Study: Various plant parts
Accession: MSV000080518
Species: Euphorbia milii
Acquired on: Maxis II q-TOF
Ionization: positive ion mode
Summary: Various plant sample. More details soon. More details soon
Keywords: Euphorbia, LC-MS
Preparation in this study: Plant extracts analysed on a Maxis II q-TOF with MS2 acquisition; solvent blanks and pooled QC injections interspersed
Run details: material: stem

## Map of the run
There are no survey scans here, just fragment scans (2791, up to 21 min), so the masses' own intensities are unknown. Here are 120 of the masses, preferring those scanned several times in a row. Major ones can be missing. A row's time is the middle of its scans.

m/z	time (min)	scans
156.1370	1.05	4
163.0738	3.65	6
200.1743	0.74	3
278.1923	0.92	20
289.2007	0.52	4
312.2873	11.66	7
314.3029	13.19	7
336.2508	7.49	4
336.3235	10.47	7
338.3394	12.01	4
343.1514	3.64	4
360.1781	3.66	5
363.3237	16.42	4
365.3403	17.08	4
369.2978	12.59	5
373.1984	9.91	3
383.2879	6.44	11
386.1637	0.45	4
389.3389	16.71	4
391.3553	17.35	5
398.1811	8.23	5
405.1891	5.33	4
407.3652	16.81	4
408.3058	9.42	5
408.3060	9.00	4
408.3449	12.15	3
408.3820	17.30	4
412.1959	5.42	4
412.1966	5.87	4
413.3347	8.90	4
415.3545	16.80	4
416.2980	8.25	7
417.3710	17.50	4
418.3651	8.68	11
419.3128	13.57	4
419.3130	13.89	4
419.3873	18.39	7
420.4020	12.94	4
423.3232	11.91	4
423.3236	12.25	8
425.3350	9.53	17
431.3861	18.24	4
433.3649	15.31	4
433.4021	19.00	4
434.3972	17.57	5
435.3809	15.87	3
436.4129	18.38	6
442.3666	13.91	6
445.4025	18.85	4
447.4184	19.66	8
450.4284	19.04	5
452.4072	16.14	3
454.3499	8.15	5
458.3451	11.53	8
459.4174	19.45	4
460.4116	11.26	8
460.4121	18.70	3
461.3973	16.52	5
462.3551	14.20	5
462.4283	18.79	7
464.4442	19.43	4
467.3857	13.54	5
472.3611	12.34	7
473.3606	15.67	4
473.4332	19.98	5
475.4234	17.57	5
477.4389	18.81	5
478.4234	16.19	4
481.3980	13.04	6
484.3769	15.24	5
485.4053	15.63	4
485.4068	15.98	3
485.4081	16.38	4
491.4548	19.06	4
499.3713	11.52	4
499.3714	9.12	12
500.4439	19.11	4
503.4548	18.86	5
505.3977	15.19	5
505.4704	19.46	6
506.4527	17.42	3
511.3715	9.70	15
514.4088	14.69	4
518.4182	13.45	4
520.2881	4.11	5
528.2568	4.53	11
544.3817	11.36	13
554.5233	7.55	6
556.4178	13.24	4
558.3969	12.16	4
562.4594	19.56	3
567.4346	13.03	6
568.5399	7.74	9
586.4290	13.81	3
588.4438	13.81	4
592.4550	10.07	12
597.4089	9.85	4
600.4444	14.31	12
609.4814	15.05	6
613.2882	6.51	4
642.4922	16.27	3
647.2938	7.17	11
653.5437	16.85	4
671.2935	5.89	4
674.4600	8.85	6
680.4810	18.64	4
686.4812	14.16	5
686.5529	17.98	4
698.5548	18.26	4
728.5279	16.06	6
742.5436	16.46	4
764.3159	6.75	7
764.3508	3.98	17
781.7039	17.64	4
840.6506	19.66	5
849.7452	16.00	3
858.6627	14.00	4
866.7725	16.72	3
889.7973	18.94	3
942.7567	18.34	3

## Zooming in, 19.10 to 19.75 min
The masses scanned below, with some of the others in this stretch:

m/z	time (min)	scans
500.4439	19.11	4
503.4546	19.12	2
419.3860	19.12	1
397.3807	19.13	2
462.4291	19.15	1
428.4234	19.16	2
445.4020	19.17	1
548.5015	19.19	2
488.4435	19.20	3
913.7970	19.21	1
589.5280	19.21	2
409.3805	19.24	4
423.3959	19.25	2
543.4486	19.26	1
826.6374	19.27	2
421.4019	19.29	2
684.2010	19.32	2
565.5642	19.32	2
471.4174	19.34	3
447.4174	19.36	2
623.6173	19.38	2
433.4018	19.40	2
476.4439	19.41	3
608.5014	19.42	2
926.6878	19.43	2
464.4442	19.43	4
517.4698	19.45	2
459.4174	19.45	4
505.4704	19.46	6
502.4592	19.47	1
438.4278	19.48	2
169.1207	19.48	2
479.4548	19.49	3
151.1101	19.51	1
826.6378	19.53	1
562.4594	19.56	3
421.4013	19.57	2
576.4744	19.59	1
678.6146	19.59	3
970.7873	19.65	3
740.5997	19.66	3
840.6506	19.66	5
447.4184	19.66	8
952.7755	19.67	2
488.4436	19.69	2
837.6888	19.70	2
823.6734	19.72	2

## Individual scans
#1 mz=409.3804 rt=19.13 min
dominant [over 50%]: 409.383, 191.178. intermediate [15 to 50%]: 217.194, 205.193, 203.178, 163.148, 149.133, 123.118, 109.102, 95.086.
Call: Composition C30H49+; not identified further. Estimated probability 1.00.
Annotated peaks:
  409.383 precursor
  217.194 C16H25+
  205.193 C15H25+
  203.178 C15H23+
  191.178 C14H23+
  163.148 C12H19+
  149.133 C11H17+
  123.118 C9H15+
  109.102 C8H13+
  95.086 C7H11+

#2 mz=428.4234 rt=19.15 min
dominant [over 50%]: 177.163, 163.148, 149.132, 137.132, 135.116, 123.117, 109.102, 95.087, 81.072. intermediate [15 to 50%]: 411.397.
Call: Composition C30H54N+; not identified further. Estimated probability 0.99.
Annotated peaks:
  411.397 C30H51+ (NH3 lost)
  177.163 C13H21+
  163.148 C12H19+
  149.132 C11H17+
  137.132 C10H17+
  135.116 C10H15+
  123.117 C9H15+
  109.102 C8H13+
  95.087 C7H11+

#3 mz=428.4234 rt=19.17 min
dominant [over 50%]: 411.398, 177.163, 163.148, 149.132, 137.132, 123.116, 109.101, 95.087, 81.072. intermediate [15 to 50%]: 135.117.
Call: Composition C30H54N+; not identified further. Estimated probability 0.99.
Annotated peaks:
  411.398 C30H51+ (NH3 lost)
  177.163 C13H21+
  163.148 C12H19+
  149.132 C11H17+
  137.132 C10H17+
  135.117 C10H15+
  123.116 C9H15+
  109.101 C8H13+
  95.087 C7H11+

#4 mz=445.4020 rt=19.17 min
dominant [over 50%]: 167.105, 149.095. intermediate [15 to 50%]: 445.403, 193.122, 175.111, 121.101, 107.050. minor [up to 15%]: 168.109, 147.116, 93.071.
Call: Ranked ion formulas (unconfirmed): C30H53O2+, score 0.85; C25H53N2O4+, score 0.12. Assuming C30H53O2+: assigned ions: 193.122 C12H17O2+, 175.111 C12H15O+, 167.105 C10H15O2+, 149.095 C10H13O+, 147.116 C11H15+, 121.101 C9H13+, 107.050 C7H7O+, 93.071 C7H9+. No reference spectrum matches.

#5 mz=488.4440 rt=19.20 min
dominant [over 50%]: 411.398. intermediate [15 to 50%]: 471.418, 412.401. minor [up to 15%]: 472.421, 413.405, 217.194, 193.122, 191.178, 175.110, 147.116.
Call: Composition C32H58NO2+; not identified further. Estimated probability 1.00.
Annotated peaks:
  471.418 C32H55O2+ (NH3 lost)
  411.398 C30H51+ (C2H7NO2 lost)
  193.122 C12H17O2+
  191.178 C14H23+
  175.110 C12H15O+
  147.116 C11H15+

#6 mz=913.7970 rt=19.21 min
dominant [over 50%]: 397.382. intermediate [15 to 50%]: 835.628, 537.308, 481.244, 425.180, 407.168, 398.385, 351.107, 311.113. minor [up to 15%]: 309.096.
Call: Tentative composition C57H105N2O6+. This ion alone may not settle the call.

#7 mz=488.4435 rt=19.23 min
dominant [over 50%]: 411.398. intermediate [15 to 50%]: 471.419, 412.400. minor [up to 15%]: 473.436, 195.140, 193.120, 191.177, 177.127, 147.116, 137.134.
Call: C32H58NO2+; most likely C32H54O2 as [M+NH4]+. No structure assigned. Estimated probability 0.95.
Annotated peaks:
  471.419 C32H55O2+ (NH3 lost)
  411.398 C30H51+ (C2H7NO2 lost)
  193.120 C12H17O2+
  191.177 C14H23+
  177.127 C12H17O+
  147.116 C11H15+
  137.134 C10H17+

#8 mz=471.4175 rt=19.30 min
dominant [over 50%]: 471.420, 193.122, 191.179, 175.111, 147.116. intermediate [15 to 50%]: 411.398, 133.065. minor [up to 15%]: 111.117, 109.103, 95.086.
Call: Tentative composition C30H56NaO2+. This ion alone may not settle the call. Estimated probability 0.62.
Annotated peaks:
  471.420 precursor
  147.116 C11H15+
  111.117 C8H15+
  109.103 C8H13+
  95.086 C7H11+

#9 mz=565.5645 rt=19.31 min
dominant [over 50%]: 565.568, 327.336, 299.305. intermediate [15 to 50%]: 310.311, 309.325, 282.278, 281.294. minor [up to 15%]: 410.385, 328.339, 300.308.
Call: [M+H]+ of C36H72N2O2; probably N-[2-(hexadecanoylamino)ethyl]octadecanamide, CCCCCCCCCCCCCCCCCC(=O)NCCNC(=O)CCCCCCCCCCCCCCC or a near isomer. Estimated probability 0.71.
Annotated peaks:
  565.568 precursor
  327.336 C20H43N2O+
  310.311 C20H40NO+
  309.325 C20H41N2+
  299.305 C18H39N2O+
  282.278 C18H36NO+
  281.294 C18H37N2+

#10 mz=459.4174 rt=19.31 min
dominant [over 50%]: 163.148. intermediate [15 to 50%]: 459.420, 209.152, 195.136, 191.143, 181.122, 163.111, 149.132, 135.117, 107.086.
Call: Ranked ion formulas (unconfirmed): C31H55O2+, score 0.68. Assuming C31H55O2+: fragment formulas: 209.152 C13H21O2+, 195.136 C12H19O2+, 191.143 C13H19O+, 181.122 C11H17O2+, 163.148 C12H19+, 163.111 C11H15O+, 149.132 C11H17+, 135.117 C10H15+, 107.086 C8H11+. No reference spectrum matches.

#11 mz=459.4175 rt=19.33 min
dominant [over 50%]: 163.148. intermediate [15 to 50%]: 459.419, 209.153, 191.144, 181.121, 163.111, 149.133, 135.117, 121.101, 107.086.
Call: Ranked ion formulas (unconfirmed): C31H55O2+, score 0.67. Assuming C31H55O2+: assigned product ions: 209.153 C13H21O2+, 191.144 C13H19O+, 181.121 C11H17O2+, 163.148 C12H19+, 163.111 C11H15O+, 149.133 C11H17+, 135.117 C10H15+, 121.101 C9H13+, 107.086 C8H11+. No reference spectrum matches.

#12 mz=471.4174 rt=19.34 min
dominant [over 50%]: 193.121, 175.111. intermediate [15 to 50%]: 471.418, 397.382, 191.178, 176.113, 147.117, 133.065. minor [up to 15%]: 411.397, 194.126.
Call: Neutral losses: C2H4O2 to 411.397. Ranked ion formulas (unconfirmed): C32H55O2+, score 0.62. Assuming C32H55O2+: assigned product ions: 411.397 C30H51+, 397.382 C29H49+, 193.121 C12H17O2+, 191.178 C14H23+, 175.111 C12H15O+, 147.117 C11H15+, 133.065 C9H9O+. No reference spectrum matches.

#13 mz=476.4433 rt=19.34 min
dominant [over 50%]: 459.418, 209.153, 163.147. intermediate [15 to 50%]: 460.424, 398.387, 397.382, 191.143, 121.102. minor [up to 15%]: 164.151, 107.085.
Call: Precursor ion composition C31H58NO2+; no structure assigned.
Annotated peaks:
  459.418 C31H55O2+ (NH3 lost)
  397.382 C29H49+
  209.153 C13H21O2+
  191.143 C13H19O+
  163.147 C12H19+
  121.102 C9H13+
  107.085 C8H11+

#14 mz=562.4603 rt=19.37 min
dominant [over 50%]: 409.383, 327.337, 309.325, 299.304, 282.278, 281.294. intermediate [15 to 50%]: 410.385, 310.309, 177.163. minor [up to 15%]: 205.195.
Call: Tentative composition C38H60NO2+. A better scan would help confirm this. Some main peaks are unassigned, so the spectrum may be mixed.

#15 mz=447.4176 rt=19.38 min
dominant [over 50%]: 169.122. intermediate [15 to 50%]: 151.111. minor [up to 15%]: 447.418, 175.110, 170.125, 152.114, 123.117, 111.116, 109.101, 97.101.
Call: Ranked ion formulas (unconfirmed): C30H55O2+, score 0.57. Assuming C30H55O2+: assigned product ions: 169.122 C10H17O2+, 151.111 C10H15O+, 123.117 C9H15+. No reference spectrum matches.

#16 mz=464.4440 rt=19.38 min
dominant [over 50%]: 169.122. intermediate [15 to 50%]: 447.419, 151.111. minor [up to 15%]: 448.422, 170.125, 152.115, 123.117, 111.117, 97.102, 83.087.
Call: Tentative composition C30H58NO2+. Estimated probability 0.51.
Annotated peaks:
  447.419 C30H55O2+ (NH3 lost)
  169.122 C10H17O2+
  151.111 C10H15O+
  123.117 C9H15+

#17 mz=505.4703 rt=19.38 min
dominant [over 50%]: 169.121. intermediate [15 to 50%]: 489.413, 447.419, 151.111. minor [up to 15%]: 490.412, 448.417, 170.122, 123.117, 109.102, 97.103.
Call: Ranked ion formulas (unconfirmed): C32H61N2O2+, score 0.48. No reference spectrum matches.

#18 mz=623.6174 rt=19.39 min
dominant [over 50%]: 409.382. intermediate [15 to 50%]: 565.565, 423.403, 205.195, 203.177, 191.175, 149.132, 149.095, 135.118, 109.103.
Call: Small ions: 135.118 C10H15+. No formula scored well. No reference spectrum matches.

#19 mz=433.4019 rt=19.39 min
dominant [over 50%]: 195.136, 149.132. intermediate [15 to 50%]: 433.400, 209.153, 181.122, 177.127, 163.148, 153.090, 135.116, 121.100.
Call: Ranked ion formulas (unconfirmed): C29H53O2+, score 0.63. Assuming C29H53O2+: peaks explained: 209.153 C13H21O2+, 195.136 C12H19O2+, 181.122 C11H17O2+, 177.127 C12H17O+, 163.148 C12H19+, 153.090 C9H13O2+, 149.132 C11H17+, 135.116 C10H15+, 121.100 C9H13+. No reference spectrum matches.

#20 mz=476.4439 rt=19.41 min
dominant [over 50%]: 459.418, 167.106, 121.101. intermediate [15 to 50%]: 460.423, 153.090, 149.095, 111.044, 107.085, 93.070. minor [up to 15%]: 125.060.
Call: The ion is best explained as C31H58NO2+.
Annotated peaks:
  459.418 C31H55O2+ (NH3 lost)
  167.106 C10H15O2+
  153.090 C9H13O2+
  149.095 C10H13O+
  125.060 C7H9O2+
  121.101 C9H13+
  111.044 C6H7O2+
  107.085 C8H11+
  93.070 C7H9+

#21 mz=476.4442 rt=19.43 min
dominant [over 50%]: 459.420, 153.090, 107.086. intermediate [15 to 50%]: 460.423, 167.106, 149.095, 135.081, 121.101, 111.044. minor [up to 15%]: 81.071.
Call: Neutral losses: NH3 to 459.420. Ranked ion formulas (unconfirmed): C31H58NO2+, score 0.90. Assuming C31H58NO2+: fragment formulas: 459.420 C31H55O2+, 167.106 C10H15O2+, 153.090 C9H13O2+, 149.095 C10H13O+, 135.081 C9H11O+, 121.101 C9H13+, 111.044 C6H7O2+, 107.086 C8H11+, 81.071 C6H9+. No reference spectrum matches.

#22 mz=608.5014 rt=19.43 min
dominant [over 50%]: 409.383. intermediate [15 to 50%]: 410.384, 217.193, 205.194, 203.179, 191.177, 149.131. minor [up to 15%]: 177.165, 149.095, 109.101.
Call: C40H66NO3+; most likely C40H62O3 as [M+NH4]+. No structure assigned. Estimated probability 0.82. Class: Prenol lipids.
Annotated peaks:
  409.383 C30H49+
  217.193 C16H25+
  205.194 C15H25+
  203.179 C15H23+
  191.177 C14H23+
  177.165 C13H21+
  149.131 C11H17+
  149.095 C10H13O+
  109.101 C8H13+

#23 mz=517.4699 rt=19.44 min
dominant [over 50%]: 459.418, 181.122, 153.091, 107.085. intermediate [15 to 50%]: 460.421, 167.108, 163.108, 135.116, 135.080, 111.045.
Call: Ranked ion formulas (unconfirmed): C33H61N2O2+, score 0.29. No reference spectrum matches.

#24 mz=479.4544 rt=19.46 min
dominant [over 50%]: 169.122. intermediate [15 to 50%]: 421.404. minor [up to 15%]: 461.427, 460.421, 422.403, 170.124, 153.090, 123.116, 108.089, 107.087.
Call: Small ions: 107.087 C8H11+. Ranked ion formulas (unconfirmed): C30H59N2O2+, score 0.20. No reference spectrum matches.

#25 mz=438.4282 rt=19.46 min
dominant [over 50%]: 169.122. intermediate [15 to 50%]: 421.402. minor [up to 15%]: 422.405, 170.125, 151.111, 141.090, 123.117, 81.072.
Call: Formula only (level 4): ion C28H56NO2+; adduct uncertain.
Annotated peaks:
  421.402 C28H53O2+ (NH3 lost)
  169.122 C10H17O2+
  123.117 C9H15+

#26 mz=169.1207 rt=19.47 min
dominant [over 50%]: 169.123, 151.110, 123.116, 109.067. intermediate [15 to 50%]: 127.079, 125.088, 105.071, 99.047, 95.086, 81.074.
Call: C10H17O2+; most likely C10H16O2 as [M+H]+. No structure assigned. Estimated probability 0.87.
Annotated peaks:
  169.123 precursor
  151.110 C10H15O+ (H2O lost)
  123.116 C9H15+ (CH2O2 lost)
  105.071 C8H9+
  95.086 C7H11+ (C3H6O2 lost)

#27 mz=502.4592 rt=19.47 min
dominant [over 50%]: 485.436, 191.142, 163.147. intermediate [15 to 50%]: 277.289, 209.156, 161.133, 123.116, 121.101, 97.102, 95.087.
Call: Tentative composition C33H60NO2+. Estimated probability 0.51.
Annotated peaks:
  485.436 C33H57O2+ (NH3 lost)
  277.289 C20H37+
  209.156 C13H21O2+
  191.142 C13H19O+
  163.147 C12H19+
  161.133 C12H17+
  123.116 C9H15+
  121.101 C9H13+
  97.102 C7H13+
  95.087 C7H11+

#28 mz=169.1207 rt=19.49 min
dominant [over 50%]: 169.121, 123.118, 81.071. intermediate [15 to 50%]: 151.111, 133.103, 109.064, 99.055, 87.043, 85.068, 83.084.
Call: Composition C10H17O2+; not identified further. Estimated probability 0.99.
Candidates for C10H16O2 [M+H]+, with the chance of each:
  11% Chrysanthemic acid, CC(C)=CC1C(C(=O)O)C1(C)C
  9% jasmolactone, CC=CCCC1CCCC(=O)O1
  8% 3,6-dimethyl-octahydro-1-benzofuran-2-one, CC1CCC2C(C1)OC(=O)C2C
  72% something else
Annotated peaks:
  169.121 precursor
  151.111 C10H15O+ (H2O lost)
  123.118 C9H15+ (CH2O2 lost)
  109.064 C7H9O+ (C3H8O lost)
  87.043 C4H7O2+ (C6H10 lost)
  83.084 C6H11+ (C4H6O2 lost)
  81.071 C6H9+ (C4H8O2 lost)

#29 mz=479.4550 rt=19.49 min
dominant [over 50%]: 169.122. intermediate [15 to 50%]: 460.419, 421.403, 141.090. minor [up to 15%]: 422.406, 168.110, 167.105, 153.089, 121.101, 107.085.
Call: Small ions: 121.101 C9H13+. Ranked ion formulas (unconfirmed): C30H59N2O2+, score 0.22. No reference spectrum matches.

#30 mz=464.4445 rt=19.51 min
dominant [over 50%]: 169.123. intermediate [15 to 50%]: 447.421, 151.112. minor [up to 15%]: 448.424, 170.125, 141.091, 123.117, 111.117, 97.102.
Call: Tentative composition C30H58NO2+. Estimated probability 0.51.
Annotated peaks:
  447.421 C30H55O2+ (NH3 lost)
  169.123 C10H17O2+
  151.112 C10H15O+
  141.091 C8H13O2+
  123.117 C9H15+

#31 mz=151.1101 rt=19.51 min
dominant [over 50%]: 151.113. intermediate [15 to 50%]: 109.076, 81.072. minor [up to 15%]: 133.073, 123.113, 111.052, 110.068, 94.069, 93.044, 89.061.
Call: Tentative composition C10H15O+. This ion alone may not settle the call.

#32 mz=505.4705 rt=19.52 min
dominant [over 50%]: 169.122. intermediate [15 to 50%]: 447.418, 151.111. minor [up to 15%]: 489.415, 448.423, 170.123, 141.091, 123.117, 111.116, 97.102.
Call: Small ions: 123.117 C9H15+. Ranked ion formulas (unconfirmed): C32H61N2O2+, score 0.44. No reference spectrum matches.

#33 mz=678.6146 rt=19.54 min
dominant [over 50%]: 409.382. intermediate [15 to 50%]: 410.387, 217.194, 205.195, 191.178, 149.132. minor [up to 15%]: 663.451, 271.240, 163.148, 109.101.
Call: Tentative composition C46H80NO2+. Estimated probability 0.56.
Annotated peaks:
  409.382 C30H49+
  271.240 C20H31+
  217.194 C16H25+
  205.195 C15H25+
  191.178 C14H23+
  163.148 C12H19+
  149.132 C11H17+
  109.101 C8H13+

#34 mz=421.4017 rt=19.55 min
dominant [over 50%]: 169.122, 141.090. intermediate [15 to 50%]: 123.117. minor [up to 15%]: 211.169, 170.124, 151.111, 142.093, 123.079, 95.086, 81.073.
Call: Ranked ion formulas (unconfirmed): C28H53O2+, score 0.72. Assuming C28H53O2+: peaks explained: 211.169 C13H23O2+, 169.122 C10H17O2+, 151.111 C10H15O+, 141.090 C8H13O2+, 123.117 C9H15+, 123.079 C8H11O+, 95.086 C7H11+. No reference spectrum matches.

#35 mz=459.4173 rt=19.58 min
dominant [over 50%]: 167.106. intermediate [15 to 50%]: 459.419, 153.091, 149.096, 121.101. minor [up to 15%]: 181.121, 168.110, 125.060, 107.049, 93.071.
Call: Ranked ion formulas (unconfirmed): C31H55O2+, score 0.56. Assuming C31H55O2+: peaks explained: 181.121 C11H17O2+, 167.106 C10H15O2+, 153.091 C9H13O2+, 149.096 C10H13O+, 125.060 C7H9O2+, 121.101 C9H13+, 107.049 C7H7O+, 93.071 C7H9+. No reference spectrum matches.

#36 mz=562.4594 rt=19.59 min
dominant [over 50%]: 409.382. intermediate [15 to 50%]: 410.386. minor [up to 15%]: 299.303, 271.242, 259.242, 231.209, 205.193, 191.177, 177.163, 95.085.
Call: Tentative composition C38H60NO2+. A better scan would help confirm this. Estimated probability 0.78.
Annotated peaks:
  409.382 C30H49+
  271.242 C20H31+
  259.242 C19H31+
  231.209 C17H27+
  177.163 C13H21+

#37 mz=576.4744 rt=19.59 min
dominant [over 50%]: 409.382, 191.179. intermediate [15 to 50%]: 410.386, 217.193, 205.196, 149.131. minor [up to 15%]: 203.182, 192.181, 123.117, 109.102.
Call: C39H62NO2+; most likely C39H58O2 as [M+NH4]+. No structure assigned. Estimated probability 0.81. Class: Prenol lipids.
Annotated peaks:
  409.382 C30H49+
  217.193 C16H25+
  205.196 C15H25+
  191.179 C14H23+
  149.131 C11H17+
  123.117 C9H15+
  109.102 C8H13+

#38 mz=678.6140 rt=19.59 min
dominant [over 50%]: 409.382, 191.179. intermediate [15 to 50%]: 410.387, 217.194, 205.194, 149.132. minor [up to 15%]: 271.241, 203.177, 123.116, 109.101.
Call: Tentative composition C46H80NO2+. Estimated probability 0.56.
Annotated peaks:
  409.382 C30H49+
  271.241 C20H31+
  217.194 C16H25+
  205.194 C15H25+
  203.177 C15H23+
  191.179 C14H23+
  149.132 C11H17+
  123.116 C9H15+
  109.101 C8H13+

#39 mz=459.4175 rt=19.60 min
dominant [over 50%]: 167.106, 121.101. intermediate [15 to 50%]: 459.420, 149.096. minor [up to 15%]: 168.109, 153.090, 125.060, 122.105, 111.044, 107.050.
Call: Ranked ion formulas (unconfirmed): C31H55O2+, score 0.68; C26H55N2O4+, score 0.08. Assuming C31H55O2+: assigned ions: 167.106 C10H15O2+, 153.090 C9H13O2+, 149.096 C10H13O+, 125.060 C7H9O2+, 121.101 C9H13+, 111.044 C6H7O2+, 107.050 C7H7O+. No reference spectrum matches.

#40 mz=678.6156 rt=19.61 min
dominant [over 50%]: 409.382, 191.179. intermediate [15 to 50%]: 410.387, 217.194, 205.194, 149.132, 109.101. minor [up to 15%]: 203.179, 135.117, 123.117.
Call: Tentative composition C46H80NO2+. Estimated probability 0.56.
Annotated peaks:
  409.382 C30H49+
  217.194 C16H25+
  205.194 C15H25+
  203.179 C15H23+
  191.179 C14H23+
  149.132 C11H17+
  135.117 C10H15+
  123.117 C9H15+
  109.101 C8H13+

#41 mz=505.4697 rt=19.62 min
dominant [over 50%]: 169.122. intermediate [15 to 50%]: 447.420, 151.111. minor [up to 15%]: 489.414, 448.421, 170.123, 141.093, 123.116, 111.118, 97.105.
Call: Ranked ion formulas (unconfirmed): C32H61N2O2+, score 0.24. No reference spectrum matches.

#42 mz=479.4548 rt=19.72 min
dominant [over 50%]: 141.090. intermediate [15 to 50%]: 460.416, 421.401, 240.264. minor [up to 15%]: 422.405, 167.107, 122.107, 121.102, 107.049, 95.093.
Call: Small ions: 121.102 C9H13+. Ranked ion formulas (unconfirmed): C30H59N2O2+, score 0.16. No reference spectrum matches.

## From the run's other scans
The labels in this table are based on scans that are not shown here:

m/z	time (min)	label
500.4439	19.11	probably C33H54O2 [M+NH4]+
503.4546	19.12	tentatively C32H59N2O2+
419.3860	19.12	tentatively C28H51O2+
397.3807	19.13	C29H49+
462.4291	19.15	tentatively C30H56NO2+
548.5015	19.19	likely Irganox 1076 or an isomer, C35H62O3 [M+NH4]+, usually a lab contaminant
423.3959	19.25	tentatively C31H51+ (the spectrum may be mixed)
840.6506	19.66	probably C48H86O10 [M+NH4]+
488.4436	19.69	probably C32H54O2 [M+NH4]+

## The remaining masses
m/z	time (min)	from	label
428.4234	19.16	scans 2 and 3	C30H54N+
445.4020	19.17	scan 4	no label
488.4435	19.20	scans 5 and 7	probably C32H54O2 [M+NH4]+
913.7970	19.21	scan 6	tentatively C57H105N2O6+
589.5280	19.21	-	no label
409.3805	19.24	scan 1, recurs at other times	C30H49+ (perhaps background, or a peak's tail)
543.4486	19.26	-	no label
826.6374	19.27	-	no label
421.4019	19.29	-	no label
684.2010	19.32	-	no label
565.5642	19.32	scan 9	likely N-[2-(hexadecanoylamino)ethyl]octadecanamide or an isomer, C36H72N2O2 [M+H]+, usually a lab contaminant
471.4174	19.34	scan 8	tentatively C30H56NaO2+
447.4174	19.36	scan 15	no label
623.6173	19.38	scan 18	no label
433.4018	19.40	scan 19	no label
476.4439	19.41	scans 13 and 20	C31H58NO2+
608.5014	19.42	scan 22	probably C40H62O3 [M+NH4]+
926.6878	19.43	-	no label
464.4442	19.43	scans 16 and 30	tentatively C30H58NO2+
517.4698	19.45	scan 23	no label
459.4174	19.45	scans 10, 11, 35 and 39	no label
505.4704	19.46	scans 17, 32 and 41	no label
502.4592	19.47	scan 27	tentatively C33H60NO2+
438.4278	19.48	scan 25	C28H56NO2+
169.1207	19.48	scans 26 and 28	probably C10H16O2 [M+H]+
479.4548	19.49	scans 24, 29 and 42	no label
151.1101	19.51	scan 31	tentatively C10H15O+
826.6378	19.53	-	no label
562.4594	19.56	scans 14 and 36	tentatively C38H60NO2+ (the spectrum may be mixed)
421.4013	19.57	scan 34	no label
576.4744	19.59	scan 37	probably C39H58O2 [M+NH4]+
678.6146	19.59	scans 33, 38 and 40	tentatively C46H80NO2+
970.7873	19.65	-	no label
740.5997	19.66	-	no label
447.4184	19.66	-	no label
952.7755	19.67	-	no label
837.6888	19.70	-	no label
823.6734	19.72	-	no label